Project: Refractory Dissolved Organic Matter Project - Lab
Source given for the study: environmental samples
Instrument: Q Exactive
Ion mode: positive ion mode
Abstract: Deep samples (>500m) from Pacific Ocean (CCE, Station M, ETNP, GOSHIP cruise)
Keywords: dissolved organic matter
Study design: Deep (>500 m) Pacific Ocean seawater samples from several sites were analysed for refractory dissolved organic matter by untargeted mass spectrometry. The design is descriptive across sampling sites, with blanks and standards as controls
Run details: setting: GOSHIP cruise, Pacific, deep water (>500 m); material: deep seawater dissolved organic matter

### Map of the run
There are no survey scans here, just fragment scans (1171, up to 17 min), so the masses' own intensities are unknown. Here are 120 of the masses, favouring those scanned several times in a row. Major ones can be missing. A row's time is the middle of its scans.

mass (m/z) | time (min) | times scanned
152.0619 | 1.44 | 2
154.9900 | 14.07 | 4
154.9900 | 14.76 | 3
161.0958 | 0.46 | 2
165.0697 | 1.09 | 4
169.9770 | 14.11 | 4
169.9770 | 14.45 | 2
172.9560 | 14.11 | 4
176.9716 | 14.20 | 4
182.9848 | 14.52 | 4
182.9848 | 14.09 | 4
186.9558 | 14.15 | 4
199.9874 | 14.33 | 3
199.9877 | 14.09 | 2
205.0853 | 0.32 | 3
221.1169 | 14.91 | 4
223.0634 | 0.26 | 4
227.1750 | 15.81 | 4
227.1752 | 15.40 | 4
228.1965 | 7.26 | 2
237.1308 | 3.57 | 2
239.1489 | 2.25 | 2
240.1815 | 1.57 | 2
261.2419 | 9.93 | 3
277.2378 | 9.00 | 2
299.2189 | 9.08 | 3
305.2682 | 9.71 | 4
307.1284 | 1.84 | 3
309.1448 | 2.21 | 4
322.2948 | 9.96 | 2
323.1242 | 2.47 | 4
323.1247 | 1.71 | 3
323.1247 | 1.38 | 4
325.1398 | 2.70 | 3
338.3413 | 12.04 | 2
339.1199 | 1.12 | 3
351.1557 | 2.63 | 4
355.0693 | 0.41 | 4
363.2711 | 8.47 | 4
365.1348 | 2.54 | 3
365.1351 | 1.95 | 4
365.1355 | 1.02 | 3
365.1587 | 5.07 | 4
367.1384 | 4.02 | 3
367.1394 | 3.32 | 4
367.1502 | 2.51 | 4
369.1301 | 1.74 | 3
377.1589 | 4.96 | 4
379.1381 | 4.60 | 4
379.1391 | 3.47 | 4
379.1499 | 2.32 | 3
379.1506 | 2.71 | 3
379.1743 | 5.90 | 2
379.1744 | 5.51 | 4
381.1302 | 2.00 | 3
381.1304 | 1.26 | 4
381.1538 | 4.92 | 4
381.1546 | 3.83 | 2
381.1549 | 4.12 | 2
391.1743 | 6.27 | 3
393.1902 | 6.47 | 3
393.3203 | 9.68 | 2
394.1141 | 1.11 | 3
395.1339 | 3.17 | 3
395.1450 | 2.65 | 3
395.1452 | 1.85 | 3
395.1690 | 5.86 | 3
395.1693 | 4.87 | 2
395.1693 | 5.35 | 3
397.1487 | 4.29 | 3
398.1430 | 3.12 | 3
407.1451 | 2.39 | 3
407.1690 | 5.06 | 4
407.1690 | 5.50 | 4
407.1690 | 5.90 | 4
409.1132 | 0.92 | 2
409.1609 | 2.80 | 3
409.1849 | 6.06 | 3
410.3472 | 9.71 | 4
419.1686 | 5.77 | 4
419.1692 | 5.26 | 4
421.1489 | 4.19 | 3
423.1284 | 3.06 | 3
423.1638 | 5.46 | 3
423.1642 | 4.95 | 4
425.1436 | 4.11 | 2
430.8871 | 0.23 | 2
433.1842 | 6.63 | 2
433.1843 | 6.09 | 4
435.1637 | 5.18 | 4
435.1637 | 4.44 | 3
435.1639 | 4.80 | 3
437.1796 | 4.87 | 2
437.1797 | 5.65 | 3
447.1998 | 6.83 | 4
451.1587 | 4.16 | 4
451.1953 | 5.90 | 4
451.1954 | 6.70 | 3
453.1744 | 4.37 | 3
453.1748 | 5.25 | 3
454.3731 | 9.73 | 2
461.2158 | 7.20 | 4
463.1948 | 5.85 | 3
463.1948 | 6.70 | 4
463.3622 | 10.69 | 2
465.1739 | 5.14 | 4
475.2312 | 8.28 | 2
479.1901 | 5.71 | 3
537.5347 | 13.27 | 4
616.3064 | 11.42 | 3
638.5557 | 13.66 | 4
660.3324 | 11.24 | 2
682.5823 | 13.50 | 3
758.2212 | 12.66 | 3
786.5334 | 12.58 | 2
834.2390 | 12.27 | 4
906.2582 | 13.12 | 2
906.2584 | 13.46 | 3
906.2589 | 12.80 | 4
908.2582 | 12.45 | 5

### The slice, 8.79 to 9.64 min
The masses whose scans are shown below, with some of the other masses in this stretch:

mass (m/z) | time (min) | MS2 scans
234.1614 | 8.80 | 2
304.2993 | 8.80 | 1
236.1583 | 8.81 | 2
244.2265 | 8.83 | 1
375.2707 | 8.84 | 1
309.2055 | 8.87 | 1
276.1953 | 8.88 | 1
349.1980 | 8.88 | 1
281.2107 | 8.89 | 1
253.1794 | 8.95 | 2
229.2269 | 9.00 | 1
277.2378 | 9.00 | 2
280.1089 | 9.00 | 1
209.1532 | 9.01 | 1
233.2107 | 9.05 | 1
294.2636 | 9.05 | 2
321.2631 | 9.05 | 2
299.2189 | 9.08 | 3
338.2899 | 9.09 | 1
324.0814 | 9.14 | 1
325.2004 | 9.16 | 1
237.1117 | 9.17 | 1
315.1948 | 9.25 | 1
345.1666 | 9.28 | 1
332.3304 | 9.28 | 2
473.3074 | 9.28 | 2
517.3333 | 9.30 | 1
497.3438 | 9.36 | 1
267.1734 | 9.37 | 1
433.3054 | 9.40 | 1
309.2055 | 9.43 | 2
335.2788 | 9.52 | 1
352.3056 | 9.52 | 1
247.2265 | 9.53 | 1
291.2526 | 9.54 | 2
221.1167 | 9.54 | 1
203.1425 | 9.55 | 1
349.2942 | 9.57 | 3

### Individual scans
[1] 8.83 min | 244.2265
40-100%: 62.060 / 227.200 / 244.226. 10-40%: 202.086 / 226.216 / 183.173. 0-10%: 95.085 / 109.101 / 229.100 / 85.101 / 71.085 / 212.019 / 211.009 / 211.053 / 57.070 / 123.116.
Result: Fragments are those of a N-acylethanolamine. Mass fits NAE 12:0, C14H29NO2, as [M+H]+.
Assigned peaks: 244.226 precursor; 227.200 C14H27O2+ (loss of NH3); 226.216 C14H28NO+ (loss of H2O); 183.173 C12H23O+ (loss of C2H7NO); 109.101 C8H13+; 95.085 C7H11+; 85.101 C6H13+ (loss of C8H17NO2); 71.085 C5H11+ (loss of C9H19NO2); 62.060 C2H8NO+ (loss of C12H22O)

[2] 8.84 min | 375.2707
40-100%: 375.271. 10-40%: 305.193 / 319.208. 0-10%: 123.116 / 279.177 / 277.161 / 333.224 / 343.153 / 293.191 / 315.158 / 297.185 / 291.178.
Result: Mass differences fit C4H8 to 319.208. Small ions: 123.116 C9H15+. Tentative formulas, best first: C24H39OS+ 0.18. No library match.

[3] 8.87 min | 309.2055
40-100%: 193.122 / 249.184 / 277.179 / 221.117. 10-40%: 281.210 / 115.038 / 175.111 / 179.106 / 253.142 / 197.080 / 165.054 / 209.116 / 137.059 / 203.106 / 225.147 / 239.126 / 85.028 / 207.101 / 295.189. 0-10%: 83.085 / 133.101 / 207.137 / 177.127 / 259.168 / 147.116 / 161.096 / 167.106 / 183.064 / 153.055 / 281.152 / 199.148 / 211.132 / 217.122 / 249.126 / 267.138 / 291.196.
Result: Ion formula C18H29O4+; adduct and structure open. (p = 0.93).
Assigned peaks: 295.189 C17H27O4+ (loss of CH2); 291.196 C18H27O3+ (loss of H2O); 281.210 C17H29O3+ (loss of CO); 277.179 C17H25O3+ (loss of CH4O); 259.168 C17H23O2+; 253.142 C14H21O4+ (loss of C4H8); 249.184 C16H25O2+ (loss of C2H4O2); 239.126 C13H19O4+ (loss of C5H10); 225.147 C13H21O3+ (loss of C5H8O); 221.117 C13H17O3+ (loss of C5H12O); 211.132 C12H19O3+ (loss of C6H10O); 209.116 C12H17O3+ (loss of C6H12O); 207.137 C13H19O2+ (loss of C5H10O2); 207.101 C12H15O3+ (loss of C6H14O); 199.148 C15H19+; 197.080 C10H13O4+ (loss of C8H16); 193.122 C12H17O2+ (loss of C6H12O2); 183.064 C9H11O4+ (loss of C9H18); 179.106 C11H15O2+ (loss of C7H14O2); 177.127 C12H17O+ (loss of C6H12O3); 175.111 C12H15O+ (loss of C6H14O3); 167.106 C10H15O2+ (loss of C8H14O2); 165.054 C9H9O3+ (loss of C9H20O); 161.096 C11H13O+ (loss of C7H16O3); 153.055 C8H9O3+ (loss of C10H20O); 147.116 C11H15+ (loss of C7H14O4); 137.059 C8H9O2+ (loss of C10H20O2); 133.101 C10H13+ (loss of C8H16O4); 115.038 C5H7O3+ (loss of C13H22O); 85.028 C4H5O2+; 83.085 C6H11+

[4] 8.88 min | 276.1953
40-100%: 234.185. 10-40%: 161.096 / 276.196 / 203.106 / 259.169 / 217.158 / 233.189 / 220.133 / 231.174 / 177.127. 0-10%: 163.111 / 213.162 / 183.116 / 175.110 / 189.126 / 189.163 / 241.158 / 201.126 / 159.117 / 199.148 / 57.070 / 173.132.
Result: Ion formula C17H26NO2+; adduct and structure open. (p = 0.98).
Assigned peaks: 276.196 precursor; 259.169 C17H23O2+ (loss of NH3); 234.185 C15H24NO+ (loss of C2H2O); 233.189 C16H25O+ (loss of HNCO); 231.174 C16H23O+ (loss of CH3NO); 220.133 C13H18NO2+ (loss of C4H8); 217.158 C15H21O+ (loss of C2H5NO); 203.106 C13H15O2+ (loss of C4H11N); 177.127 C12H17O+ (loss of C5H9NO); 163.111 C11H15O+ (loss of C6H11NO); 161.096 C11H13O+ (loss of C6H13NO)

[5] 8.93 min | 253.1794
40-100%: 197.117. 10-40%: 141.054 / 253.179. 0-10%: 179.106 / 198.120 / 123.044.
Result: Likely formula C15H24O3 ([M+H]+, ion C15H25O3+). (p = 0.98).
Assigned peaks: 253.179 precursor; 197.117 C11H17O3+ (loss of C4H8); 179.106 C11H15O2+ (loss of C4H10O); 141.054 C7H9O3+ (loss of C8H16)

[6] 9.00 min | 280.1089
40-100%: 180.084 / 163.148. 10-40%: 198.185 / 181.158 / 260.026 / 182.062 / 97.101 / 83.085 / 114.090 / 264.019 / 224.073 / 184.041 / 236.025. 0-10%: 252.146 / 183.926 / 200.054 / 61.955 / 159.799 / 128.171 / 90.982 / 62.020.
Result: Small ions: 163.148 C12H19+, 97.101 C7H13+, 83.085 C6H11+. No formula scored well. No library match.

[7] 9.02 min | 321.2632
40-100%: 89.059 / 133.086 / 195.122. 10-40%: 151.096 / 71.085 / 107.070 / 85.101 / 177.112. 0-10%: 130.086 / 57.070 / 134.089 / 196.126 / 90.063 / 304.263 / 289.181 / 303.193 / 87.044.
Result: Likely formula C17H36O5 ([M+H]+, ion C17H37O5+). (p = 0.98). Class: Organooxygen compounds.
Assigned peaks: 195.122 C8H19O5+ (loss of C9H18); 151.096 C6H15O4+ (loss of C11H22O); 107.070 C4H11O3+; 85.101 C6H13+; 71.085 C5H11+
Structure candidates for C17H36O5 [M+H]+, most likely first: 2-[2-[2-(2-nonoxyethoxy)ethoxy]ethoxy]ethanol, CCCCCCCCCOCCOCCOCCOCCO 0.49; 2-[2-[2-[2-(7-methyloctoxy)ethoxy]ethoxy]ethoxy]ethanol, CC(C)CCCCCCOCCOCCOCCOCCO 0.04; 2-[2-[2-[2-(2-methyloctoxy)ethoxy]ethoxy]ethoxy]ethanol, CCCCCCC(C)COCCOCCOCCOCCO 0.04; 2-[2-[2-[2-(3-methyloctoxy)ethoxy]ethoxy]ethoxy]ethanol, CCCCCC(C)CCOCCOCCOCCOCCO 0.04; 2-[2-[2-[2-(6-methyloctoxy)ethoxy]ethoxy]ethoxy]ethanol, CCC(C)CCCCCOCCOCCOCCOCCO 0.03; other 0.36

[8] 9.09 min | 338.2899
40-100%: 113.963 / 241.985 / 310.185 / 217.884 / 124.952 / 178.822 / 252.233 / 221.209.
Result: Best ion formula, uncertain: C17H40NO5+. Another ion of the same compound would help confirm this.

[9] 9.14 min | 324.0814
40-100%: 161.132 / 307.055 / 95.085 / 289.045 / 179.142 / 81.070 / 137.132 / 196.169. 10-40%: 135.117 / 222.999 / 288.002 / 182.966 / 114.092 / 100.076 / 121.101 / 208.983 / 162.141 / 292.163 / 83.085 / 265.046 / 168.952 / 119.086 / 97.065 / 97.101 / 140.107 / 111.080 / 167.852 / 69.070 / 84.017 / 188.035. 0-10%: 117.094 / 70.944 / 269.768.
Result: Mass differences fit NH3 to 307.055, H2O + NH3 to 289.045. Tentative formulas, best first: C16H19ClNO2S+ 0.53. The first would be C16H18ClNO2S as [M+H]+. Under C16H19ClNO2S+: fragment formulas: 307.055 C16H16ClO2S+, 289.045 C16H14ClOS+, 182.966 C8H4ClOS+, 161.132 C12H17+, 140.107 C8H14NO+, 137.132 C10H17+, 135.117 C10H15+, 121.101 C9H13+, 119.086 C9H11+, 114.092 C6H12NO+, 111.080 C7H11O+, 100.076 C5H10NO+, 97.101 C7H13+, 97.065 C6H9O+, 95.085 C7H11+, 83.085 C6H11+, 81.070 C6H9+, 69.070 C5H9+. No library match.

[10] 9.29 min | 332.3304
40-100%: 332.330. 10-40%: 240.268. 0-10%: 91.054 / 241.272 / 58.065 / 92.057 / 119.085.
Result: Benzyl-dimethyl-tetradecylammonium, CCCCCCCCCCCCCC[N+](C)(C)Cc1ccccc1 or a close isomer (C23H42N, [M]+). (p = 0.97). Class: Benzene and substituted derivatives.
Assigned peaks: 332.330 precursor; 240.268 C16H34N+ (loss of C7H8); 91.054 C7H7+; 58.065 C3H8N+

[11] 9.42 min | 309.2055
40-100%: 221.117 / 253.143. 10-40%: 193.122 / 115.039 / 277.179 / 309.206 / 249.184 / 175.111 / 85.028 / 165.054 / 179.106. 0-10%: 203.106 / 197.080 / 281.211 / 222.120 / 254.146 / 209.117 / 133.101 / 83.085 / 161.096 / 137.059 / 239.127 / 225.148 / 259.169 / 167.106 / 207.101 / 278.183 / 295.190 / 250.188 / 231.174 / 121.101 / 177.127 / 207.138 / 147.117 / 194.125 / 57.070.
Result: Ion formula C18H29O4+; adduct and structure open. (p = 0.99).
Assigned peaks: 309.206 precursor; 281.211 C17H29O3+ (loss of CO); 277.179 C17H25O3+ (loss of CH4O); 253.143 C14H21O4+ (loss of C4H8); 249.184 C16H25O2+ (loss of C2H4O2); 221.117 C13H17O3+ (loss of C5H12O); 209.117 C12H17O3+ (loss of C6H12O); 197.080 C10H13O4+ (loss of C8H16); 193.122 C12H17O2+ (loss of C6H12O2); 179.106 C11H15O2+ (loss of C7H14O2); 175.111 C12H15O+ (loss of C6H14O3); 165.054 C9H9O3+ (loss of C9H20O); 161.096 C11H13O+ (loss of C7H16O3); 137.059 C8H9O2+ (loss of C10H20O2); 133.101 C10H13+ (loss of C8H16O4); 115.039 C5H7O3+ (loss of C13H22O); 85.028 C4H5O2+; 83.085 C6H11+

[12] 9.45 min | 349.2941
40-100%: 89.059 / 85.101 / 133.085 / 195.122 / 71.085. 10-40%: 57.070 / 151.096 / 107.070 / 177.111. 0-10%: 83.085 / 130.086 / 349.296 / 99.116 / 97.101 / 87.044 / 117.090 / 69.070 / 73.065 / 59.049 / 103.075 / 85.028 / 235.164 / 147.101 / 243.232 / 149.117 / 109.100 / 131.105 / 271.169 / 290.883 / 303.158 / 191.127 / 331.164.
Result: Tentatively 2-[2-[2-(2-undecoxyethoxy)ethoxy]ethoxy]ethanol, CCCCCCCCCCCOCCOCCOCCOCCO or a related isomer (C19H40O5, [M+H]+). (p = 0.53). Class: Organooxygen compounds.
Assigned peaks: 349.296 precursor; 195.122 C8H19O5+ (loss of C11H22); 151.096 C6H15O4+ (loss of C13H26O); 107.070 C4H11O3+; 99.116 C7H15+; 97.101 C7H13+; 85.101 C6H13+; 83.085 C6H11+; 71.085 C5H11+; 57.070 C4H9+
Structure candidates for C19H40O5 [M+H]+, most likely first: 2-[2-[2-(2-undecoxyethoxy)ethoxy]ethoxy]ethanol, CCCCCCCCCCCOCCOCCOCCOCCO 0.41; other 0.59

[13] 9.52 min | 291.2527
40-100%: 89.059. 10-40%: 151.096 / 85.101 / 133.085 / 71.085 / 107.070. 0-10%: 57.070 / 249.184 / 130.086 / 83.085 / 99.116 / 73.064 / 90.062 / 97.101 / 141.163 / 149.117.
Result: Likely formula C16H34O4 ([M+H]+, ion C16H35O4+). (p = 0.98).
Assigned peaks: 151.096 C6H15O4+ (loss of C10H20); 107.070 C4H11O3+ (loss of C12H24O); 85.101 C6H13+; 71.085 C5H11+; 57.070 C4H9+

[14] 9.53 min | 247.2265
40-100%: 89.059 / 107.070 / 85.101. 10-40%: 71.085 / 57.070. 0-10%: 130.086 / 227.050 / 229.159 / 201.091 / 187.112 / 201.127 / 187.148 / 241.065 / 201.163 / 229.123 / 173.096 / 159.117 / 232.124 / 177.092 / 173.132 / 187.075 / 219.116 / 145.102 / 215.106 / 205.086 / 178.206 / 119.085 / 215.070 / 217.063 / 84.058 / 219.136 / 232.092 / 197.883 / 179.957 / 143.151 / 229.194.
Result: Tentatively 2-(2-decoxyethoxy)ethanol, CCCCCCCCCCOCCOCCO or a related isomer (C14H30O3, [M+H]+). (p = 0.66). Class: Organooxygen compounds.
Assigned peaks: 107.070 C4H11O3+ (loss of C10H20); 85.101 C6H13+ (loss of C8H18O3); 71.085 C5H11+ (loss of C9H20O3); 57.070 C4H9+ (loss of C10H22O3)

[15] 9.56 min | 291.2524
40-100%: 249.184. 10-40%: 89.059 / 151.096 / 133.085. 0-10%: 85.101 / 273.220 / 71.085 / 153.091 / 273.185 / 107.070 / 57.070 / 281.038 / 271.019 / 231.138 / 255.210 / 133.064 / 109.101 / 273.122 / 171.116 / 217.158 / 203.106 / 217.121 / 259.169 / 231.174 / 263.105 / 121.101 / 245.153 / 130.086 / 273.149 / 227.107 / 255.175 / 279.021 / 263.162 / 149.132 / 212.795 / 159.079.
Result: Likely formula C16H34O4 ([M+H]+, ion C16H35O4+).

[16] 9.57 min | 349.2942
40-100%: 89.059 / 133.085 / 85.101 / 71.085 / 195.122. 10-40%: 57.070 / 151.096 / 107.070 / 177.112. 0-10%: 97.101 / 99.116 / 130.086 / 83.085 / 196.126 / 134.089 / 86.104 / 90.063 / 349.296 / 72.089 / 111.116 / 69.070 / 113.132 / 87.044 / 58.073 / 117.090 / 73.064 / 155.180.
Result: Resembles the [M+H]+ spectrum of 3,6,9,12-Tetraoxatetracosan-1-ol (CCCCCCCCCCCCOCCOCCOCCOCCO, m/z 363.3105); the precursor differs by -CH2. Ion C19H41O5+, neutral C19H40O5. Reads as one CH2 fewer (demethylated form or lower homolog). Treat the relationship as a lead only.
Assigned peaks: 349.296 precursor; 195.122 C8H19O5+ (loss of C11H22); 155.180 C11H23+ (loss of C8H18O5); 151.096 C6H15O4+ (loss of C13H26O); 117.090 C6H13O2+; 113.132 C8H17+; 111.116 C8H15+; 107.070 C4H11O3+; 99.116 C7H15+; 97.101 C7H13+; 87.044 C4H7O2+; 85.101 C6H13+; 83.085 C6H11+; 73.064 C4H9O+; 71.085 C5H11+; 69.070 C5H9+; 57.070 C4H9+

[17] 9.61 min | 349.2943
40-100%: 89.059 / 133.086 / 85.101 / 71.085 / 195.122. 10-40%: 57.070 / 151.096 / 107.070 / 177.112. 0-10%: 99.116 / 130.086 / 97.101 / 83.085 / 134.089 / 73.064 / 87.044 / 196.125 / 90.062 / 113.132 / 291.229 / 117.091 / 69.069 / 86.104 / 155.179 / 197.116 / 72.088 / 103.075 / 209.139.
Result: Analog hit: 3,6,9,12-Tetraoxatetracosan-1-ol | CCCCCCCCCCCCOCCOCCOCCOCCO | [M+H]+ | delta -14.0157 | -CH2. So [M+H]+ of C19H40O5. Most simply one CH2 fewer (demethylated form or lower homolog), position undetermined. The scaffold is a hypothesis.
Assigned peaks: 195.122 C8H19O5+ (loss of C11H22); 155.179 C11H23+ (loss of C8H18O5); 151.096 C6H15O4+ (loss of C13H26O); 117.091 C6H13O2+; 113.132 C8H17+; 107.070 C4H11O3+; 103.075 C5H11O2+; 99.116 C7H15+; 97.101 C7H13+; 87.044 C4H7O2+; 85.101 C6H13+; 83.085 C6H11+; 73.064 C4H9O+; 71.085 C5H11+; 69.069 C5H9+; 57.070 C4H9+

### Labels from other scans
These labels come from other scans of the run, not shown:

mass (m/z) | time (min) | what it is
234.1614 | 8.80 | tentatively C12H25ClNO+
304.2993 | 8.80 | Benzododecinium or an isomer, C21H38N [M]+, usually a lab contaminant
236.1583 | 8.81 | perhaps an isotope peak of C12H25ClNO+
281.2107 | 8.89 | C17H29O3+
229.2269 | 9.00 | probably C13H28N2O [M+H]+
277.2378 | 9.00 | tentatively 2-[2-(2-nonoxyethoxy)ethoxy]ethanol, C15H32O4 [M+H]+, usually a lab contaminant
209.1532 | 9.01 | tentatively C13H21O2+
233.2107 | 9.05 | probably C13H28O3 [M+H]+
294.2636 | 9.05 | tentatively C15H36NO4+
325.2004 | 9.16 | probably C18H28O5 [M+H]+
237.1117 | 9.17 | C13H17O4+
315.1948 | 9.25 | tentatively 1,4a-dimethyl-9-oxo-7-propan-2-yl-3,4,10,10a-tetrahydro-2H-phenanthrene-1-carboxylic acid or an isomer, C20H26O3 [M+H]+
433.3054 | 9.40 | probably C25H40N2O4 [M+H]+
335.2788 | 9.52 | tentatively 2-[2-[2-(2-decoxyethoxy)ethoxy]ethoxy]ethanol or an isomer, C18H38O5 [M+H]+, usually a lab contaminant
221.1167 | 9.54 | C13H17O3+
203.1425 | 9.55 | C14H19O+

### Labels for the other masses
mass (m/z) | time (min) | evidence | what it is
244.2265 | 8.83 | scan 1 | NAE 12:0, C14H29NO2 [M+H]+
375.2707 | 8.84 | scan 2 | no label
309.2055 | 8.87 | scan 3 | C18H29O4+
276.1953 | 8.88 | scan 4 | C17H26NO2+
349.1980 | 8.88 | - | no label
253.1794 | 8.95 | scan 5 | probably C15H24O3 [M+H]+
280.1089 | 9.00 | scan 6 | no label
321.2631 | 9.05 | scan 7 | probably C17H36O5 [M+H]+
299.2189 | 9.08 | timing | probably [M+Na]+ of the molecule that gives 277.2378 (tentatively 2-[2-(2-nonoxyethoxy)ethoxy]ethanol), usually a lab contaminant
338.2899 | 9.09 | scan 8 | tentatively C17H40NO5+
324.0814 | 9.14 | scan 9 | no label
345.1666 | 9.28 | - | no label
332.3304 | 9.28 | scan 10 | Benzyl-dimethyl-tetradecylammonium or an isomer, C23H42N [M]+, usually a lab contaminant
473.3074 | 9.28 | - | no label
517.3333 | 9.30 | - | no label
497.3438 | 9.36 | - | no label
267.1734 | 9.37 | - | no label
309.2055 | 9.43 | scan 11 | C18H29O4+
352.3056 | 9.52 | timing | probably [M+NH4]+ of the molecule that gives 335.2788 (C18H38O5), usually a lab contaminant
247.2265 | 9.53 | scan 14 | tentatively 2-(2-decoxyethoxy)ethanol or an isomer, C14H30O3 [M+H]+, usually a lab contaminant
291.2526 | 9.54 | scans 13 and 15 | probably C16H34O4 [M+H]+
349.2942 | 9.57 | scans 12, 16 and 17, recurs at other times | tentatively 2-[2-[2-(2-undecoxyethoxy)ethoxy]ethoxy]ethanol or an isomer, C19H40O5 [M+H]+, usually a lab contaminant (perhaps background, or a peak's tail)

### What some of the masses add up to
- At 9.00 min, 2 masses probably come from one molecule, tentatively 2-[2-(2-nonoxyethoxy)ethoxy]ethanol (C15H32O4), usually a lab contaminant: 277.2378 [M+H]+ and 299.2189 [M+Na]+.
- At 9.52 min, 2 masses probably come from one molecule, tentatively 2-[2-[2-(2-decoxyethoxy)ethoxy]ethoxy]ethanol or an isomer (C18H38O5), usually a lab contaminant: 335.2788 [M+H]+ and 352.3056 [M+NH4]+.